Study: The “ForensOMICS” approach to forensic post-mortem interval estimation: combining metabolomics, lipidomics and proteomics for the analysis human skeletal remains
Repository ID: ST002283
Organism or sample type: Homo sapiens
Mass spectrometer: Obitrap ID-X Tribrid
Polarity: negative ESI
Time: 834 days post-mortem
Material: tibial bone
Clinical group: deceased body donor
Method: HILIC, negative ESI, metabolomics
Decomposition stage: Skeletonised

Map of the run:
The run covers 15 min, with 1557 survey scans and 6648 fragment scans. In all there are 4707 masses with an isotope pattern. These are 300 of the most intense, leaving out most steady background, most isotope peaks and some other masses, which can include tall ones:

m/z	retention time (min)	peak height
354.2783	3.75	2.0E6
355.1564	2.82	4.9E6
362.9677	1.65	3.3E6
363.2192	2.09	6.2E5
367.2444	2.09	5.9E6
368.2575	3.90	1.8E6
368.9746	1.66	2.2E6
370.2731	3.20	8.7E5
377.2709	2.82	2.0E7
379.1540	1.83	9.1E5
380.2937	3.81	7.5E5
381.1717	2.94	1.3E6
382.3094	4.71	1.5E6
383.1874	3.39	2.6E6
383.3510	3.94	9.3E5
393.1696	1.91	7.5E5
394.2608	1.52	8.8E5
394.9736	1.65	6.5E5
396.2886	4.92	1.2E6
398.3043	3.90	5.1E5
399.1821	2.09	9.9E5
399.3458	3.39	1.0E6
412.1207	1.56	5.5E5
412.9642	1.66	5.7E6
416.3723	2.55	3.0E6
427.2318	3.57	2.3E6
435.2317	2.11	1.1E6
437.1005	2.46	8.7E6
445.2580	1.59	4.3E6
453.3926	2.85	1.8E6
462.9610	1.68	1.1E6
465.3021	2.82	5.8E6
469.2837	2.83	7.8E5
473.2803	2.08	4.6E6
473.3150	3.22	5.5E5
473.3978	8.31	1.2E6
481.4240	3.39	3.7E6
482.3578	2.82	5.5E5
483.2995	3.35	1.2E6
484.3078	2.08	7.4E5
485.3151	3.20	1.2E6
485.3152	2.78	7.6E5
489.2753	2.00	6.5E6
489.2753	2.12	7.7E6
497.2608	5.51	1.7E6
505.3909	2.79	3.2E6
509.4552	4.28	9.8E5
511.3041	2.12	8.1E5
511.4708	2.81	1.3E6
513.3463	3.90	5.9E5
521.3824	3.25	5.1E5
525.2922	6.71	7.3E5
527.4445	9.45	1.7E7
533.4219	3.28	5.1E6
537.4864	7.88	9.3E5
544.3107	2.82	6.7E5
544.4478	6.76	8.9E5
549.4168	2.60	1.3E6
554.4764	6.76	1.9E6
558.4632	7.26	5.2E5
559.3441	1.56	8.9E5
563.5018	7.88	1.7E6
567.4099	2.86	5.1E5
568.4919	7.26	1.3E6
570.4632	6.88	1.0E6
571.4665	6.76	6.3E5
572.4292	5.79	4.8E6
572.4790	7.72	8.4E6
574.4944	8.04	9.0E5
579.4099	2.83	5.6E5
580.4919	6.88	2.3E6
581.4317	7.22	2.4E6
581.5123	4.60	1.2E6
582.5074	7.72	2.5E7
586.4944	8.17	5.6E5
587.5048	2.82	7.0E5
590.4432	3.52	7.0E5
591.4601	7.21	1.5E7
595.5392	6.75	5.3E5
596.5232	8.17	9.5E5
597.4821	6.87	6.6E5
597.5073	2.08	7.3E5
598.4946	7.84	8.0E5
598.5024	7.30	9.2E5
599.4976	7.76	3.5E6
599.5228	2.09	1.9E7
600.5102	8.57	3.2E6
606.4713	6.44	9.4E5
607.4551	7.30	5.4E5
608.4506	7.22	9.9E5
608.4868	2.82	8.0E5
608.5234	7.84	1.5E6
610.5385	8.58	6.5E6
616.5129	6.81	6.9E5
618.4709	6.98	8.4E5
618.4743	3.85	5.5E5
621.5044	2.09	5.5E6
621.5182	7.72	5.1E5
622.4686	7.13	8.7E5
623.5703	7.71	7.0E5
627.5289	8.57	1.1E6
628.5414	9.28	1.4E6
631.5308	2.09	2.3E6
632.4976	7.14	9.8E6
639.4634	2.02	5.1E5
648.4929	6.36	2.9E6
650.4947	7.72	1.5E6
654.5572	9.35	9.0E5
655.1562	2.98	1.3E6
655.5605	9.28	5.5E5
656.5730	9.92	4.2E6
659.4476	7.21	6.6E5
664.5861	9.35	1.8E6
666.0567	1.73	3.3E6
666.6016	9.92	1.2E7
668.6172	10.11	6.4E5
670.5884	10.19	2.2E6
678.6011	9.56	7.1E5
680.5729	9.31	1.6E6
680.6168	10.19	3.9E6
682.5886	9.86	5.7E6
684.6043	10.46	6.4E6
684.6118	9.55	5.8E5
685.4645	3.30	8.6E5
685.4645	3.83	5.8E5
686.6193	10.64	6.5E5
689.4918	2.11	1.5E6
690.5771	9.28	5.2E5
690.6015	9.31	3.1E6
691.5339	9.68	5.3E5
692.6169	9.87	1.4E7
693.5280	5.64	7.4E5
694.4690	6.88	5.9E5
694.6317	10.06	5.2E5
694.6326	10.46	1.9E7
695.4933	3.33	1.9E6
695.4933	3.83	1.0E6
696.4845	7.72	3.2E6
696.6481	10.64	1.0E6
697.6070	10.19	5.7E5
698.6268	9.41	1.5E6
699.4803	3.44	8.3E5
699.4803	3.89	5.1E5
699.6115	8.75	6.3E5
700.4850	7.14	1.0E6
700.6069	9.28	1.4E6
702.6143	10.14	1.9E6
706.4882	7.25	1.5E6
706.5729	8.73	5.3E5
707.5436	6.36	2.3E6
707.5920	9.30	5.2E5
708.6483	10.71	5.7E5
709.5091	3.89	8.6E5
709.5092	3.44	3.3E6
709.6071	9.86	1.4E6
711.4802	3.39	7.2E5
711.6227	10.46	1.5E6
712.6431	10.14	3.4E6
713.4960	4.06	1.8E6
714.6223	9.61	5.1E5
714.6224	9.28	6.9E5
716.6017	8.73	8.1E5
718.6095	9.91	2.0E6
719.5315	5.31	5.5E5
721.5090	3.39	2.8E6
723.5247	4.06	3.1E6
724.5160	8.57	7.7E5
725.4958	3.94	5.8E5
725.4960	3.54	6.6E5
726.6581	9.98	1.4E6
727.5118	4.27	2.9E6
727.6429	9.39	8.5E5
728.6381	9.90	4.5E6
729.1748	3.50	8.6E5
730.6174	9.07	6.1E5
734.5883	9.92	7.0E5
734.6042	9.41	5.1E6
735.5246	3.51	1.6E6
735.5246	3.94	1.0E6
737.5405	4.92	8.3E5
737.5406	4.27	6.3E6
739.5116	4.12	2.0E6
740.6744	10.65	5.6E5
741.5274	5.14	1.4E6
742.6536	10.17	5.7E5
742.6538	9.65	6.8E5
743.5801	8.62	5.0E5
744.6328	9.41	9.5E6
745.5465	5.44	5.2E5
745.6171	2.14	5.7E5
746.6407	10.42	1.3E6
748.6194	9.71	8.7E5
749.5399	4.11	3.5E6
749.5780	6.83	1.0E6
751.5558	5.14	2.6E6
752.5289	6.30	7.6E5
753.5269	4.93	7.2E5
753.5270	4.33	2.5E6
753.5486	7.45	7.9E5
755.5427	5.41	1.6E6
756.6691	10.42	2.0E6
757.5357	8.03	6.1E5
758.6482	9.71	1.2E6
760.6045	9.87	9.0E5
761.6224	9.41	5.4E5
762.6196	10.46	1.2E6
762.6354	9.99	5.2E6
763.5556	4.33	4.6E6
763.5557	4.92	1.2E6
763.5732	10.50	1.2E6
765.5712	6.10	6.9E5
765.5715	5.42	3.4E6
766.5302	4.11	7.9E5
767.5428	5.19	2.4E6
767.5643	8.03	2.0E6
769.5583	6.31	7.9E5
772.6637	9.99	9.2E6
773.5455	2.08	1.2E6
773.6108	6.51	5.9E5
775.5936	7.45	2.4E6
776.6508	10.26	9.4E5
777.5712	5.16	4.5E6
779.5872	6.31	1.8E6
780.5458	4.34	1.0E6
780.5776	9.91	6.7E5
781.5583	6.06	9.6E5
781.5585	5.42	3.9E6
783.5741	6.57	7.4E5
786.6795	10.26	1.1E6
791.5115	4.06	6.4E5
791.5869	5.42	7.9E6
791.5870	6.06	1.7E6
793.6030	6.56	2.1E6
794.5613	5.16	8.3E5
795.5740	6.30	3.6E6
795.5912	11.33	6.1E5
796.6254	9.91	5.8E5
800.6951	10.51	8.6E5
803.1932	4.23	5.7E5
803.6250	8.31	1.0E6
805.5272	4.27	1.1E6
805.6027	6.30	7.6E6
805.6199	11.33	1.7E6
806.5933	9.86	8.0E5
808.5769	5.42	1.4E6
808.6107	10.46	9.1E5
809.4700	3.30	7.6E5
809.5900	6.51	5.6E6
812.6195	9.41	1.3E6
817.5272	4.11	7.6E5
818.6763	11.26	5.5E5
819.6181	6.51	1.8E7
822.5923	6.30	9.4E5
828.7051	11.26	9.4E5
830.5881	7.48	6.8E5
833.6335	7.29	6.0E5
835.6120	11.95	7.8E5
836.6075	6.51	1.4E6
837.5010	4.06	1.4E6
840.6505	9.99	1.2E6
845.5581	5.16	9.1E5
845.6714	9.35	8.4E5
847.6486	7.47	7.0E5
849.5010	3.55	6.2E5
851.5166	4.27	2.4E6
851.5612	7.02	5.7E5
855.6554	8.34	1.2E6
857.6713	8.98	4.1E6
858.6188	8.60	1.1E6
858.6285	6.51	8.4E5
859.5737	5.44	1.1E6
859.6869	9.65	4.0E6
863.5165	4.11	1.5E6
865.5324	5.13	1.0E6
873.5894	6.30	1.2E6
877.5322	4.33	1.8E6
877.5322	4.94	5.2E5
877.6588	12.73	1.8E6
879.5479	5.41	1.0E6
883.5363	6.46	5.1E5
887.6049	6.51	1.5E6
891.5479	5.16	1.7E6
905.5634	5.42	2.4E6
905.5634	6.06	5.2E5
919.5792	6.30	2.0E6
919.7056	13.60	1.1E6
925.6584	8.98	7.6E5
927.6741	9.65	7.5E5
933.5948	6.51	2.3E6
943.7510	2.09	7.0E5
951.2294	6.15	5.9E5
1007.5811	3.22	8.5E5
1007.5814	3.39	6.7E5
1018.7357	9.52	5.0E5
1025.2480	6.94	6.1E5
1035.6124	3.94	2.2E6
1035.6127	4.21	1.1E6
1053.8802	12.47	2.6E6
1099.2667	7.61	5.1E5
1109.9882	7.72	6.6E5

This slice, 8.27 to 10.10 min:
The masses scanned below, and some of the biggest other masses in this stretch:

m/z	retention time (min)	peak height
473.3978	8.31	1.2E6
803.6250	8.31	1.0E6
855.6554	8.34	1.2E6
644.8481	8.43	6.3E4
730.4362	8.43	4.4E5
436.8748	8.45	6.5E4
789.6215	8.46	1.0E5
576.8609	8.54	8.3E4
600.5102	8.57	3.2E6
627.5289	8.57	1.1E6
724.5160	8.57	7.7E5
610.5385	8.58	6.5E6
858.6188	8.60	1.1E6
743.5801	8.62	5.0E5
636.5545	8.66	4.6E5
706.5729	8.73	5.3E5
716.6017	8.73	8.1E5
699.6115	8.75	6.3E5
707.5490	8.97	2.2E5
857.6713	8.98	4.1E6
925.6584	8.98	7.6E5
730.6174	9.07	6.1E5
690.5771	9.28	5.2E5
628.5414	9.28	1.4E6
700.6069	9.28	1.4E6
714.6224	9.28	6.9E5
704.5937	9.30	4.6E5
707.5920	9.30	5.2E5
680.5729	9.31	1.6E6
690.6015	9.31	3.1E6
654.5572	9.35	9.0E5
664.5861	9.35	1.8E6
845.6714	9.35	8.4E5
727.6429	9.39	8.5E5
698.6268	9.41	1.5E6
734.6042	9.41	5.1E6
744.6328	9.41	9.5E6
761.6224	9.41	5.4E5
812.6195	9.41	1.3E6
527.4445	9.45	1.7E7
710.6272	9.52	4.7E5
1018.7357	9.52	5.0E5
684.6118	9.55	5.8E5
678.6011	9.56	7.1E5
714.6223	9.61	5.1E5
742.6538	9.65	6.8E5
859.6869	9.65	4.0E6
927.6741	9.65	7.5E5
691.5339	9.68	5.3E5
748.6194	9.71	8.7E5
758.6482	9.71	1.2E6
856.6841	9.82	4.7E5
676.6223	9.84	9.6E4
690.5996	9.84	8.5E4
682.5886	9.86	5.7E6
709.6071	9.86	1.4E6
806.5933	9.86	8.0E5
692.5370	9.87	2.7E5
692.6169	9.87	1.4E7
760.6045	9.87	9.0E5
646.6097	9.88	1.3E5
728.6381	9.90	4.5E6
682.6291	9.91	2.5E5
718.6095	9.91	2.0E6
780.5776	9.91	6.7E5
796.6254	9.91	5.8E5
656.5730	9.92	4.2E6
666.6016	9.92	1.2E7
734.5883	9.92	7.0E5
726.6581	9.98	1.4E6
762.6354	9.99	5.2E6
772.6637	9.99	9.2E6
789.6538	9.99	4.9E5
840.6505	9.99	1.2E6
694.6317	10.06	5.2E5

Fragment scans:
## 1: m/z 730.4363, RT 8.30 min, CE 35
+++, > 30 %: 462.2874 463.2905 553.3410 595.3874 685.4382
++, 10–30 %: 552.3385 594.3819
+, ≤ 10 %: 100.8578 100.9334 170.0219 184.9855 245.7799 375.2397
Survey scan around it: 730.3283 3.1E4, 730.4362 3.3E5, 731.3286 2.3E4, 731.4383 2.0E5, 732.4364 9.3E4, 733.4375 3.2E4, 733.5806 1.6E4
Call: Ranked ion formulas (unconfirmed): C37H64NO13- 0.21.

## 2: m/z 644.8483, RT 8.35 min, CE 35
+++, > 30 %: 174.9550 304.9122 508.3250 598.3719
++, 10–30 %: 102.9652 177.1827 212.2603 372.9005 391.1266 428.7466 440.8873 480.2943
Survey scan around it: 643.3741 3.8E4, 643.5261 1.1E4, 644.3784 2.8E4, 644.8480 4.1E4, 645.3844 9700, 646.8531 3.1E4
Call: Likely inorganic or metal-containing ion. Estimated probability 0.80.

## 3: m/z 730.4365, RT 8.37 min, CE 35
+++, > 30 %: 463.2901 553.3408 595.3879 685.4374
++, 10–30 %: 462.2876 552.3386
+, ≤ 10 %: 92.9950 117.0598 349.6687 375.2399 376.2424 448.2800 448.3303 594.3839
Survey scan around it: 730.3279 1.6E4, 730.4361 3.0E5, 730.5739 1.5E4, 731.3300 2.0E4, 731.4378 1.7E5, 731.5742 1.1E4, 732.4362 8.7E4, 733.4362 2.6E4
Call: Ranked ion formulas (unconfirmed): C37H64NO13- 0.23.

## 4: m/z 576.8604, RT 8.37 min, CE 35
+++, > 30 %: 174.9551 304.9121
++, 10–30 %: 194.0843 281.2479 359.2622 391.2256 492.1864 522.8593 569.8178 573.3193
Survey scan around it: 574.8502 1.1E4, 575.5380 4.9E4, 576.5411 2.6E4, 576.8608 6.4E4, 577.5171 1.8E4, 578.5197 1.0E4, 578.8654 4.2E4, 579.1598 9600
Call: Likely inorganic or metal-containing ion. Estimated probability 0.80.

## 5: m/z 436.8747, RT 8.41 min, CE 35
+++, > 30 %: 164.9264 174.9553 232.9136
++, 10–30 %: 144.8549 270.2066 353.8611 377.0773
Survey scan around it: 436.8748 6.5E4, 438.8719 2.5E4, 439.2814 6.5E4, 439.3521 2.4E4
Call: Likely inorganic or metal-containing ion. Estimated probability 0.80.

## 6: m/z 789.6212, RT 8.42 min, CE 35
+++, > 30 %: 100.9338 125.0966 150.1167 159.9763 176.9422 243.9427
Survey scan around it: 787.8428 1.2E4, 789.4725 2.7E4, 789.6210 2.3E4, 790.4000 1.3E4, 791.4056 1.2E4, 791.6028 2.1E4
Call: Composition C48H85O8-; not identified further. A better scan would help confirm this. Much of the strong signal is not assigned to this ion. The spectrum may be mixed.

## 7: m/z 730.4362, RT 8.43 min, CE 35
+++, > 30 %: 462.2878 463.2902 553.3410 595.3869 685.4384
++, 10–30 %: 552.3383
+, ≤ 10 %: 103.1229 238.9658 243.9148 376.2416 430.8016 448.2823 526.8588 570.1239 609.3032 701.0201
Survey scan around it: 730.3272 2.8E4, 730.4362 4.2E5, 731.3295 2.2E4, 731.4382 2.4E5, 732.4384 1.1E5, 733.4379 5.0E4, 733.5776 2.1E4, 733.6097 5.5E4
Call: Ranked ion formulas (unconfirmed): C37H64NO13- 0.21.

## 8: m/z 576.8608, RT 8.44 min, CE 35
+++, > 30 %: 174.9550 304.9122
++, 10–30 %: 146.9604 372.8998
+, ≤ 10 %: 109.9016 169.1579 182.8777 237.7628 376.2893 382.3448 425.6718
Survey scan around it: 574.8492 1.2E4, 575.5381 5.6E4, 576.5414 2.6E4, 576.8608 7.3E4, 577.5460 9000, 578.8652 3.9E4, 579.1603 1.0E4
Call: Likely inorganic or metal-containing ion. Estimated probability 0.80.

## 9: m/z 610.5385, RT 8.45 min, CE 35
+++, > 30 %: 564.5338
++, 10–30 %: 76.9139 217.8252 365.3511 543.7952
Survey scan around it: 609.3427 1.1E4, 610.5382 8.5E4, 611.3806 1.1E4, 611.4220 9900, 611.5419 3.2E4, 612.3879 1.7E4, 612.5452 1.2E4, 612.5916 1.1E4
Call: Tentative composition C37H72NO5-. Estimated probability 0.74. Likely class: Sphingolipids.
Annotated peaks:
  564.5338 C36H70NO3- loss of CH2O2

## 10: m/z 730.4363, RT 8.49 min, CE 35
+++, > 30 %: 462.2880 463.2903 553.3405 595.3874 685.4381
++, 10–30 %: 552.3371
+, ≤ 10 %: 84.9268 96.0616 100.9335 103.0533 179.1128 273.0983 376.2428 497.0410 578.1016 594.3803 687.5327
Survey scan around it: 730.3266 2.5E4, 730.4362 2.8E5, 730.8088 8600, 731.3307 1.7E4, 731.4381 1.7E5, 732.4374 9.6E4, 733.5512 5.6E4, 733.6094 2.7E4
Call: Ranked ion formulas (unconfirmed): C37H64NO13- 0.48.

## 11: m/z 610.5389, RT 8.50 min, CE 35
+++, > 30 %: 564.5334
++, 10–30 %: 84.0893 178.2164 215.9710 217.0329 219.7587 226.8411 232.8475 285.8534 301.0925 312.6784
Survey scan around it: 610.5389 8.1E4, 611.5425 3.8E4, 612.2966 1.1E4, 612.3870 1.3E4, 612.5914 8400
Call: Tentative composition C37H72NO5-. Much of the strong signal is not assigned to this ion.

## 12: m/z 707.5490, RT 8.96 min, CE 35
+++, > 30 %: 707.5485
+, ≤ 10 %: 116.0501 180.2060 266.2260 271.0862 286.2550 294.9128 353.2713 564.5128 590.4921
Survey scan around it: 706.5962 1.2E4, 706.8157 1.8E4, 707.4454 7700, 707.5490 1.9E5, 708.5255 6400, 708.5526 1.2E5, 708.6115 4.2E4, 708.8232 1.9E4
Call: The ion at 353.2713 would be the monomer if this is a proton-bound dimer. Ranked ion formulas (unconfirmed): C41H76N2O5P- 0.10.

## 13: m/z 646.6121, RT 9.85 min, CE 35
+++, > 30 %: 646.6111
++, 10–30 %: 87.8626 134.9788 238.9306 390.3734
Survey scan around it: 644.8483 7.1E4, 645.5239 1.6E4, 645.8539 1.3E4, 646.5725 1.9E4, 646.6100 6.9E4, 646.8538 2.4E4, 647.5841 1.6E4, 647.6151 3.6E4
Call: Likely the lipid Cer 42:2;O2 (C42H81NO3, [M-H]-).

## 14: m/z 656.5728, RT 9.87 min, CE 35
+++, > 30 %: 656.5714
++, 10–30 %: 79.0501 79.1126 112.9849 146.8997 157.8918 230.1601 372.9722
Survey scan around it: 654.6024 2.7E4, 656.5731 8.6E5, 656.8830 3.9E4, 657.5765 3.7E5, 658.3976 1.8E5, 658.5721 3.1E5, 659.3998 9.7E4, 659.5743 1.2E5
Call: Tentative composition C40H79ClNO3-. Another ion of the same compound would help confirm this. Much of the strong signal is not assigned to this ion.

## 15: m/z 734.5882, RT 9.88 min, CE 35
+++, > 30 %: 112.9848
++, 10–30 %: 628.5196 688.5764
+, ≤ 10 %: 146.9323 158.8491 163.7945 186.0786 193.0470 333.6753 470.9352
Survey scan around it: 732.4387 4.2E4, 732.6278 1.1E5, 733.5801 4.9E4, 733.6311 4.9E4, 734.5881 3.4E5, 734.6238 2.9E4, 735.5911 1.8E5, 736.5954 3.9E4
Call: Elutes with scan 14, and the two masses fit one molecule, C40H79NO3, as [M+Cl]- there and [M+CF3COO]- here. Going by this scan only: Tentative composition C42H81NNaO7-. Another ion of the same compound would help confirm this. Estimated probability 0.72.
Annotated peaks:
  193.0470 C8H10NaO4-
  112.9848 C2H2NaO4-

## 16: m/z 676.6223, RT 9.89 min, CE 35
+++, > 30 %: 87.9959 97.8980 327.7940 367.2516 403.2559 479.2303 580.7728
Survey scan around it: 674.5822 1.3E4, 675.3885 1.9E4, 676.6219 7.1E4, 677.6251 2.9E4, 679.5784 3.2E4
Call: Tentative composition C43H82NO4-. A better scan would help confirm this. Much of the strong signal is not assigned to this ion.

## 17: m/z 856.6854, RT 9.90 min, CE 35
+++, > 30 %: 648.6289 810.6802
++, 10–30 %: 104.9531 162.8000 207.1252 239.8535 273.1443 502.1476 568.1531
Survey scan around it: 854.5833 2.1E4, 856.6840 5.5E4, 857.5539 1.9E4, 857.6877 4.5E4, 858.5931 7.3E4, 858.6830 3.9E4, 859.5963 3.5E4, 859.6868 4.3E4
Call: Tentative composition C49H94NO10-. Estimated probability 0.75.
Annotated peaks:
  810.6802 C48H92NO8- loss of CH2O2
  648.6289 C42H82NO3-

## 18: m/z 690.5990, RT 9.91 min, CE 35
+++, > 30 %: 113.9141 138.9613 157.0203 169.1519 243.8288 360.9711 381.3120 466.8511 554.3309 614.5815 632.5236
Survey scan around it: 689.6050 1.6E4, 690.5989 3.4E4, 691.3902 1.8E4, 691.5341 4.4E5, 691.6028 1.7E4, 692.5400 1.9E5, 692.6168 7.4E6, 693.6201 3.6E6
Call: Likely inorganic or metal-containing ion. Estimated probability 0.65.

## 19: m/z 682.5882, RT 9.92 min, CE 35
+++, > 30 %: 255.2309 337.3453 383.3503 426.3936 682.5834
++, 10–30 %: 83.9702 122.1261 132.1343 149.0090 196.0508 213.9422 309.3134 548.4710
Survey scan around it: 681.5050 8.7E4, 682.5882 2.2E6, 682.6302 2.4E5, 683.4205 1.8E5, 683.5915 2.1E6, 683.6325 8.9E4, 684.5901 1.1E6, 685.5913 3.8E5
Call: Appears at about the same time as scan 13, and together they fit one molecule, C42H81NO3, as [M-H]- there and [M+Cl]- here. Without that clue: Unassigned.

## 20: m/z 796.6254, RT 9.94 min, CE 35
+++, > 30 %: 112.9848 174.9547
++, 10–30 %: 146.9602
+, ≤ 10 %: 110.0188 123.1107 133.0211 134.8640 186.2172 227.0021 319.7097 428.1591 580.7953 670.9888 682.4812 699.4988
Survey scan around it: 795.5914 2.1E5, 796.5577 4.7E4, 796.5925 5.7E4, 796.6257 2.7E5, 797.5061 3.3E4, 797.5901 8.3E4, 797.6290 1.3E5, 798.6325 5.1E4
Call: Tentative composition C44H87NNaO9-. Another ion of the same compound would help confirm this. Estimated probability 0.73.
Annotated peaks:
  682.4812 C36H69NNaO9-
  112.9848 C2H2NaO4-

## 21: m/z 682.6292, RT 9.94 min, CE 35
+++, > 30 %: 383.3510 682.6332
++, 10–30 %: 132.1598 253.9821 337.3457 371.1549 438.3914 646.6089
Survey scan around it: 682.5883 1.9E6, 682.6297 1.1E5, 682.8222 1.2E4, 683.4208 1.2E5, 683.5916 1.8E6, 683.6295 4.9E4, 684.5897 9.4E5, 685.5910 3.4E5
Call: Composition C42H84NO5-; not identified further. Estimated probability 0.94. Likely class: Sphingolipids. A better scan would help confirm this. The spectrum may be mixed.
Annotated peaks:
  682.6332 C42H84NO5- (precursor)
  646.6089 C42H80NO3- loss of 2 H2O
  438.3914 C27H52NO3-
  383.3510 C24H47O3-
  337.3457 C23H45O-

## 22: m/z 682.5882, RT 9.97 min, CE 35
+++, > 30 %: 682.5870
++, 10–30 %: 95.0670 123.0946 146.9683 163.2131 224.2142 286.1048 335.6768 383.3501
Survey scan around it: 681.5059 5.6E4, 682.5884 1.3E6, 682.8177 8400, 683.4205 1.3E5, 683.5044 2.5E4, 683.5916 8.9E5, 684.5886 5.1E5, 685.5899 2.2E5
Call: Comes out with scan 13, and the two masses fit one molecule, C42H81NO3, as [M-H]- there and [M+Cl]- here. The ion is then C42H81ClNO3-.

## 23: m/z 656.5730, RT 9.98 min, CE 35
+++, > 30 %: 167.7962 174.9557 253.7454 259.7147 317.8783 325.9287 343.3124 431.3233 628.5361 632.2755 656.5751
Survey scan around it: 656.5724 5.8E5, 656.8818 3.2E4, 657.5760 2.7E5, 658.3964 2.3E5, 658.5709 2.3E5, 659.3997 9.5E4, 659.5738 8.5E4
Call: Likely inorganic or metal-containing ion. Estimated probability 0.65.

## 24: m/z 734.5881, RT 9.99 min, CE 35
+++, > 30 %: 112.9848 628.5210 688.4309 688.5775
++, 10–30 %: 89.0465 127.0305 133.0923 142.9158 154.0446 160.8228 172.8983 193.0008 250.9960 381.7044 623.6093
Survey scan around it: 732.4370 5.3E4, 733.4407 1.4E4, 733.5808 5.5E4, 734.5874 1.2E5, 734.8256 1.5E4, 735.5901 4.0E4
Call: Comes out with scan 14, and together they fit one molecule, C40H79NO3, as [M+Cl]- there and [M+CF3COO]- here. From this scan alone: Tentative composition C42H81NNaO7-. Another ion of the same compound would help confirm this. Estimated probability 0.88.
Annotated peaks:
  688.5775 C41H79NNaO5- loss of CH2O2
  628.5210 C38H71NNaO4-
  112.9848 C2H2NaO4-

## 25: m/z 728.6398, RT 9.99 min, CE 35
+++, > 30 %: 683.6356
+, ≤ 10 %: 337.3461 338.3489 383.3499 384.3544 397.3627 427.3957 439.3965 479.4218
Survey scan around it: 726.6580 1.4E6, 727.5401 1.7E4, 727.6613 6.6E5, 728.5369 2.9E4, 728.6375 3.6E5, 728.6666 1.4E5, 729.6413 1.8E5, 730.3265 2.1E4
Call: Composition C43H86NO7-; not identified further. Estimated probability 0.92. Likely class: Sphingolipids. Another ion of the same compound would help confirm this.
Annotated peaks:
  337.3461 C23H45O-

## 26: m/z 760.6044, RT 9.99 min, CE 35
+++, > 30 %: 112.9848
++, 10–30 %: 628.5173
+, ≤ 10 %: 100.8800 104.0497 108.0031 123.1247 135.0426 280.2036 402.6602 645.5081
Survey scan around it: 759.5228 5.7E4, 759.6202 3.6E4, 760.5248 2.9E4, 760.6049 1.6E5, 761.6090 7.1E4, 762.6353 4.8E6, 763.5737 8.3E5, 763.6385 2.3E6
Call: Elutes with scan 13, and together they fit one molecule, C42H81NO3, as [M-H]- there and [M+CF3COO]- here. Tentatively the lipid Cer 42:2;O2 (C42H81NO3, [M+CF3COO]-). Another ion of the same compound would help confirm this. Estimated probability 0.56.
Annotated peaks:
  645.5081 C38H68F3O4-
  135.0426 C6H6F3-
  112.9848 C2F3O2-
  104.0497 C7H6N-

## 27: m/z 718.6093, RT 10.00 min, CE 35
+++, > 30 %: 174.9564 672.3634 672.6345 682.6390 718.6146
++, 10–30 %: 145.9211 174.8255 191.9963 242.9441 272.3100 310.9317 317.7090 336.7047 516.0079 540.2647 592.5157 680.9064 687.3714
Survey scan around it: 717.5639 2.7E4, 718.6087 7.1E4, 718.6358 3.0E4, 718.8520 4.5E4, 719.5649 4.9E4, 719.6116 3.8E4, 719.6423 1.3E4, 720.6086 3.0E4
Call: Appears at about the same time as scan 25, and the two masses fit one molecule, C42H85NO5, as [M+HCOO]- there and [M+Cl]- here. So this ion is probably C42H85ClNO5-.

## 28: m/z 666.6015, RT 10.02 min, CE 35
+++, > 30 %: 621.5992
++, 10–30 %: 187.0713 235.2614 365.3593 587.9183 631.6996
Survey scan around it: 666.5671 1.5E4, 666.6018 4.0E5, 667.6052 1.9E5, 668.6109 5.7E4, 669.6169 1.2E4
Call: Appears at about the same time as scan 14, and the two masses fit one molecule, C40H79NO3, as [M+Cl]- there and [M+HCOO]- here. From this scan alone: Likely inorganic or metal-containing ion. Estimated probability 0.65.

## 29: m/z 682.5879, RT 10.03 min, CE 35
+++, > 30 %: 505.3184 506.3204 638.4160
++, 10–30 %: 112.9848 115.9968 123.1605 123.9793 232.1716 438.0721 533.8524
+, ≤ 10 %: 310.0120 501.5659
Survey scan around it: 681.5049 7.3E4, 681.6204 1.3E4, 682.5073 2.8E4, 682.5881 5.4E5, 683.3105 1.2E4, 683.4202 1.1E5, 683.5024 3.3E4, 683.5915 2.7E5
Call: Comes out with scan 13, and together they fit one molecule, C42H81NO3, as [M-H]- there and [M+Cl]- here. That would make the ion C42H81ClNO3-.

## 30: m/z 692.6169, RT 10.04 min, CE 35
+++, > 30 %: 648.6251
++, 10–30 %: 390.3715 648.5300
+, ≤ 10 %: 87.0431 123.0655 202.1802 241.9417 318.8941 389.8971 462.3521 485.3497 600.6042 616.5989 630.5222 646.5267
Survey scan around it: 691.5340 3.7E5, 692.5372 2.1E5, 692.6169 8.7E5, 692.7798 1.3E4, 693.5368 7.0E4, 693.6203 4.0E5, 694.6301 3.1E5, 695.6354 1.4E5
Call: Comes out with scan 13, and together they fit one molecule, C42H81NO3, as [M-H]- there and [M+HCOO]- here. So this ion is probably C43H82NO5-.
Annotated peaks:
  648.6251 C42H82NO3- loss of CO2
  616.5989 C41H78NO2- loss of C2H4O3
  600.6042 C41H78NO- loss of C2H4O4
  390.3715 C26H48NO-
  123.0655 C4H11O4-

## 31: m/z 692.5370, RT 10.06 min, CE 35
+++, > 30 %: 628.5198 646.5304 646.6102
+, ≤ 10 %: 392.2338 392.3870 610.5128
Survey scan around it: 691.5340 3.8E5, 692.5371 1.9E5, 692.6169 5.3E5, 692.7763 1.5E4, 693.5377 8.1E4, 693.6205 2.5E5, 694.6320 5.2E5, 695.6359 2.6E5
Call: Likely inorganic or metal-containing ion. Estimated probability 0.80. The spectrum may be mixed.

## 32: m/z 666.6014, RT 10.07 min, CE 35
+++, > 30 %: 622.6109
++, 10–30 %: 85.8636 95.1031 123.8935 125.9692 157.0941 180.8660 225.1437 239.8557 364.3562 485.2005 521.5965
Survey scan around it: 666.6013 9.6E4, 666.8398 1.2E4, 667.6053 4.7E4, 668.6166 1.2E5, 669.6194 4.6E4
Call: Appears at about the same time as scan 14, and the two masses fit one molecule, C40H79NO3, as [M+Cl]- there and [M+HCOO]- here. Without that clue: Likely inorganic or metal-containing ion. Estimated probability 0.65.

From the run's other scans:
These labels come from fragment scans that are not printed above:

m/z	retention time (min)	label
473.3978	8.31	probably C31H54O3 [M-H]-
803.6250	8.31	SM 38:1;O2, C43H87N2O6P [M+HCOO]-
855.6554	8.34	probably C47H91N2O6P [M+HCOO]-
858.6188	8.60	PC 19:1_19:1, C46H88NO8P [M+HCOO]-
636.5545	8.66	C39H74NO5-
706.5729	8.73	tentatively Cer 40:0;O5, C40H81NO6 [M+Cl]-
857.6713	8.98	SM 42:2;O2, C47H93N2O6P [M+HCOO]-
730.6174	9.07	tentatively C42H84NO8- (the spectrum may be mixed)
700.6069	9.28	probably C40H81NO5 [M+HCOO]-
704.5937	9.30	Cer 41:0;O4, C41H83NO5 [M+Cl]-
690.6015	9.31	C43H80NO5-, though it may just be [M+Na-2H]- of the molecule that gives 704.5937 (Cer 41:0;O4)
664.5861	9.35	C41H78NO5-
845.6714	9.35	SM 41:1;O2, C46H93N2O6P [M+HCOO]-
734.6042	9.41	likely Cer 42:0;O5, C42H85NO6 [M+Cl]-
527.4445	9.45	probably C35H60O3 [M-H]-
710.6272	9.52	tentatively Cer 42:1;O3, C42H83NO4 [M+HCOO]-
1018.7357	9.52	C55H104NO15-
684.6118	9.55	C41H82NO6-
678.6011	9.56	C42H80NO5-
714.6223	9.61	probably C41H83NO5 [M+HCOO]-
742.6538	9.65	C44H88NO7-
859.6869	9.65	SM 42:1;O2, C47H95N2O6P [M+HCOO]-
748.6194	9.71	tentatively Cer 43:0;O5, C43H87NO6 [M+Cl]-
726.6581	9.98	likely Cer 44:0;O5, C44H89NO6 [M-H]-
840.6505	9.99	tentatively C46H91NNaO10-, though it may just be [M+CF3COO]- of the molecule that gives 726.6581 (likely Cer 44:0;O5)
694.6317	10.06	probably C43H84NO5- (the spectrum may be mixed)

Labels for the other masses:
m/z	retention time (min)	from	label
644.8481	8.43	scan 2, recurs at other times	probably an inorganic or metal-containing ion (perhaps background, or a peak's tail)
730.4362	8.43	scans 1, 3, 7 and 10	not assigned
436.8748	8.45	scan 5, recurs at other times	probably an inorganic or metal-containing ion (perhaps background, or a peak's tail)
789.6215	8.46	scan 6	probably C48H85O8- (the spectrum may be mixed)
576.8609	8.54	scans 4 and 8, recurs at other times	probably an inorganic or metal-containing ion (perhaps background, or a peak's tail)
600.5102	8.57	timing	probably [M+Cl]- of the molecule that gives 610.5385 (tentatively C36H71NO3)
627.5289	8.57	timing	probably [M+NO3]- of the molecule that gives 610.5385 (tentatively C36H71NO3)
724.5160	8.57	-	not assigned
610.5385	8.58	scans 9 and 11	tentatively C37H72NO5-, which with 600.5102 and 627.5289 fits [M+HCOO]- of C36H71NO3
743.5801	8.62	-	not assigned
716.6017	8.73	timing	probably [M+HCOO]- of the molecule that gives 706.5729 (tentatively Cer 40:0;O5)
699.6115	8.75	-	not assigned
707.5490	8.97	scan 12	not assigned
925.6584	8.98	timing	probably [M+HCOO+HCOONa]- of the molecule that gives 857.6713 (SM 42:2;O2)
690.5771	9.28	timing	probably [M+Cl]- of the molecule that gives 700.6069 (C40H81NO5)
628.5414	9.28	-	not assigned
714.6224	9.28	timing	probably [M+HCOO]- of the molecule that gives 704.5937 (Cer 41:0;O4)
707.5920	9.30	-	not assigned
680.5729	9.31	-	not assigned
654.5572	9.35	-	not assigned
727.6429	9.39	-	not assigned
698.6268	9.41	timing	probably [M-H]- of the molecule that gives 734.6042 (likely Cer 42:0;O5)
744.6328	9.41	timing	probably [M+HCOO]- of the molecule that gives 734.6042 (likely Cer 42:0;O5)
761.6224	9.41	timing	probably [M+NO3]- of the molecule that gives 734.6042 (likely Cer 42:0;O5)
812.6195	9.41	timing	probably [M+CF3COO]- of the molecule that gives 734.6042 (likely Cer 42:0;O5)
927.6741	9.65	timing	probably [M+HCOO+HCOONa]- of the molecule that gives 859.6869 (SM 42:1;O2)
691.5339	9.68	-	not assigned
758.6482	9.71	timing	probably [M+HCOO]- of the molecule that gives 748.6194 (tentatively Cer 43:0;O5)
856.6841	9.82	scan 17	tentatively C49H94NO10-
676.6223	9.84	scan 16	tentatively C43H82NO4- (the spectrum may be mixed)
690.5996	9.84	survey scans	probably an isotope peak of 688.5986
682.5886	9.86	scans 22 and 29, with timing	probably [M+Cl]- of the molecule that gives 646.6097 (likely Cer 42:2;O2)
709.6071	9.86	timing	probably [M+NO3]- of the molecule that gives 646.6097 (likely Cer 42:2;O2)
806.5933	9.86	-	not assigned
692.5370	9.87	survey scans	probably an isotope peak of 691.5339
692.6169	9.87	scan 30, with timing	probably [M+HCOO]- of the molecule that gives 646.6097 (likely Cer 42:2;O2)
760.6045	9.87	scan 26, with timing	probably [M+CF3COO]- of the molecule that gives 646.6097 (likely Cer 42:2;O2)
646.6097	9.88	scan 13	likely Cer 42:2;O2, C42H81NO3 [M-H]-
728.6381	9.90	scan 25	probably C43H86NO7-, which with 718.6095 and 796.6254 fits [M+HCOO]- of C42H85NO5
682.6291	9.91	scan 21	probably C42H84NO5- (the spectrum may be mixed)
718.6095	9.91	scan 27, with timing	probably [M+Cl]- of the molecule that gives 728.6381 (C42H85NO5)
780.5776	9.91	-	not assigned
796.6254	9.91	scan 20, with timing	probably [M+HCOO+HCOONa]- of the molecule that gives 728.6381 (C42H85NO5)
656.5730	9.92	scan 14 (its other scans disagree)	tentatively C40H79ClNO3- (the spectrum may be mixed), which with 666.6016 fits [M+Cl]- of C40H79NO3
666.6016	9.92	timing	probably [M+HCOO]- of the molecule that gives 656.5730 (tentatively C40H79NO3)
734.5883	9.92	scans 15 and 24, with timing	tentatively C42H81NNaO7-, though it may just be [M+CF3COO]- of the molecule that gives 656.5730 (tentatively C40H79NO3)
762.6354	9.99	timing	probably [M+Cl]- of the molecule that gives 726.6581 (likely Cer 44:0;O5)
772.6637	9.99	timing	probably [M+HCOO]- of the molecule that gives 726.6581 (likely Cer 44:0;O5)
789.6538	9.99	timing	probably [M+NO3]- of the molecule that gives 726.6581 (likely Cer 44:0;O5)

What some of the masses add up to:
- At 8.58 min, 3 masses probably come from one molecule, C36H71NO3: 610.5385 [M+HCOO]-, 600.5102 [M+Cl]- and 627.5289 [M+NO3]-.
- At 8.73 min, 2 masses probably come from one molecule, tentatively Cer 40:0;O5 (C40H81NO6): 706.5729 [M+Cl]- and 716.6017 [M+HCOO]-.
- At 8.98 min, 2 masses probably come from one molecule, SM 42:2;O2 (C47H93N2O6P): 857.6713 [M+HCOO]- and 925.6584 [M+HCOO+HCOONa]-.
- At 9.28 min, 2 masses probably come from one molecule, C40H81NO5: 700.6069 [M+HCOO]- and 690.5771 [M+Cl]-.
- At 9.30 min, 2 masses probably come from one molecule, Cer 41:0;O4 (C41H83NO5): 704.5937 [M+Cl]- and 714.6224 [M+HCOO]-.
- At 9.41 min, 5 masses probably come from one molecule, likely Cer 42:0;O5 (C42H85NO6): 734.6042 [M+Cl]-, 698.6268 [M-H]-, 744.6328 [M+HCOO]-, 761.6224 [M+NO3]- and 812.6195 [M+CF3COO]-.
- At 9.65 min, 2 masses probably come from one molecule, SM 42:1;O2 (C47H95N2O6P): 859.6869 [M+HCOO]- and 927.6741 [M+HCOO+HCOONa]-.
- At 9.71 min, 2 masses probably come from one molecule, tentatively Cer 43:0;O5 (C43H87NO6): 748.6194 [M+Cl]- and 758.6482 [M+HCOO]-.
- At 9.88 min, 5 masses probably come from one molecule, likely Cer 42:2;O2 (C42H81NO3): 646.6097 [M-H]-, 692.6169 [M+HCOO]-, 682.5886 [M+Cl]-, 709.6071 [M+NO3]- and 760.6045 [M+CF3COO]-.
- At 9.90 min, 3 masses probably come from one molecule, C42H85NO5: 728.6381 [M+HCOO]-, 718.6095 [M+Cl]- and 796.6254 [M+HCOO+HCOONa]-.
- At 9.92 min, 2 masses probably come from one molecule, C40H79NO3: 656.5730 [M+Cl]- and 666.6016 [M+HCOO]-.
- At 9.98 min, 4 masses probably come from one molecule, likely Cer 44:0;O5 (C44H89NO6): 726.6581 [M-H]-, 772.6637 [M+HCOO]-, 762.6354 [M+Cl]- and 789.6538 [M+NO3]-.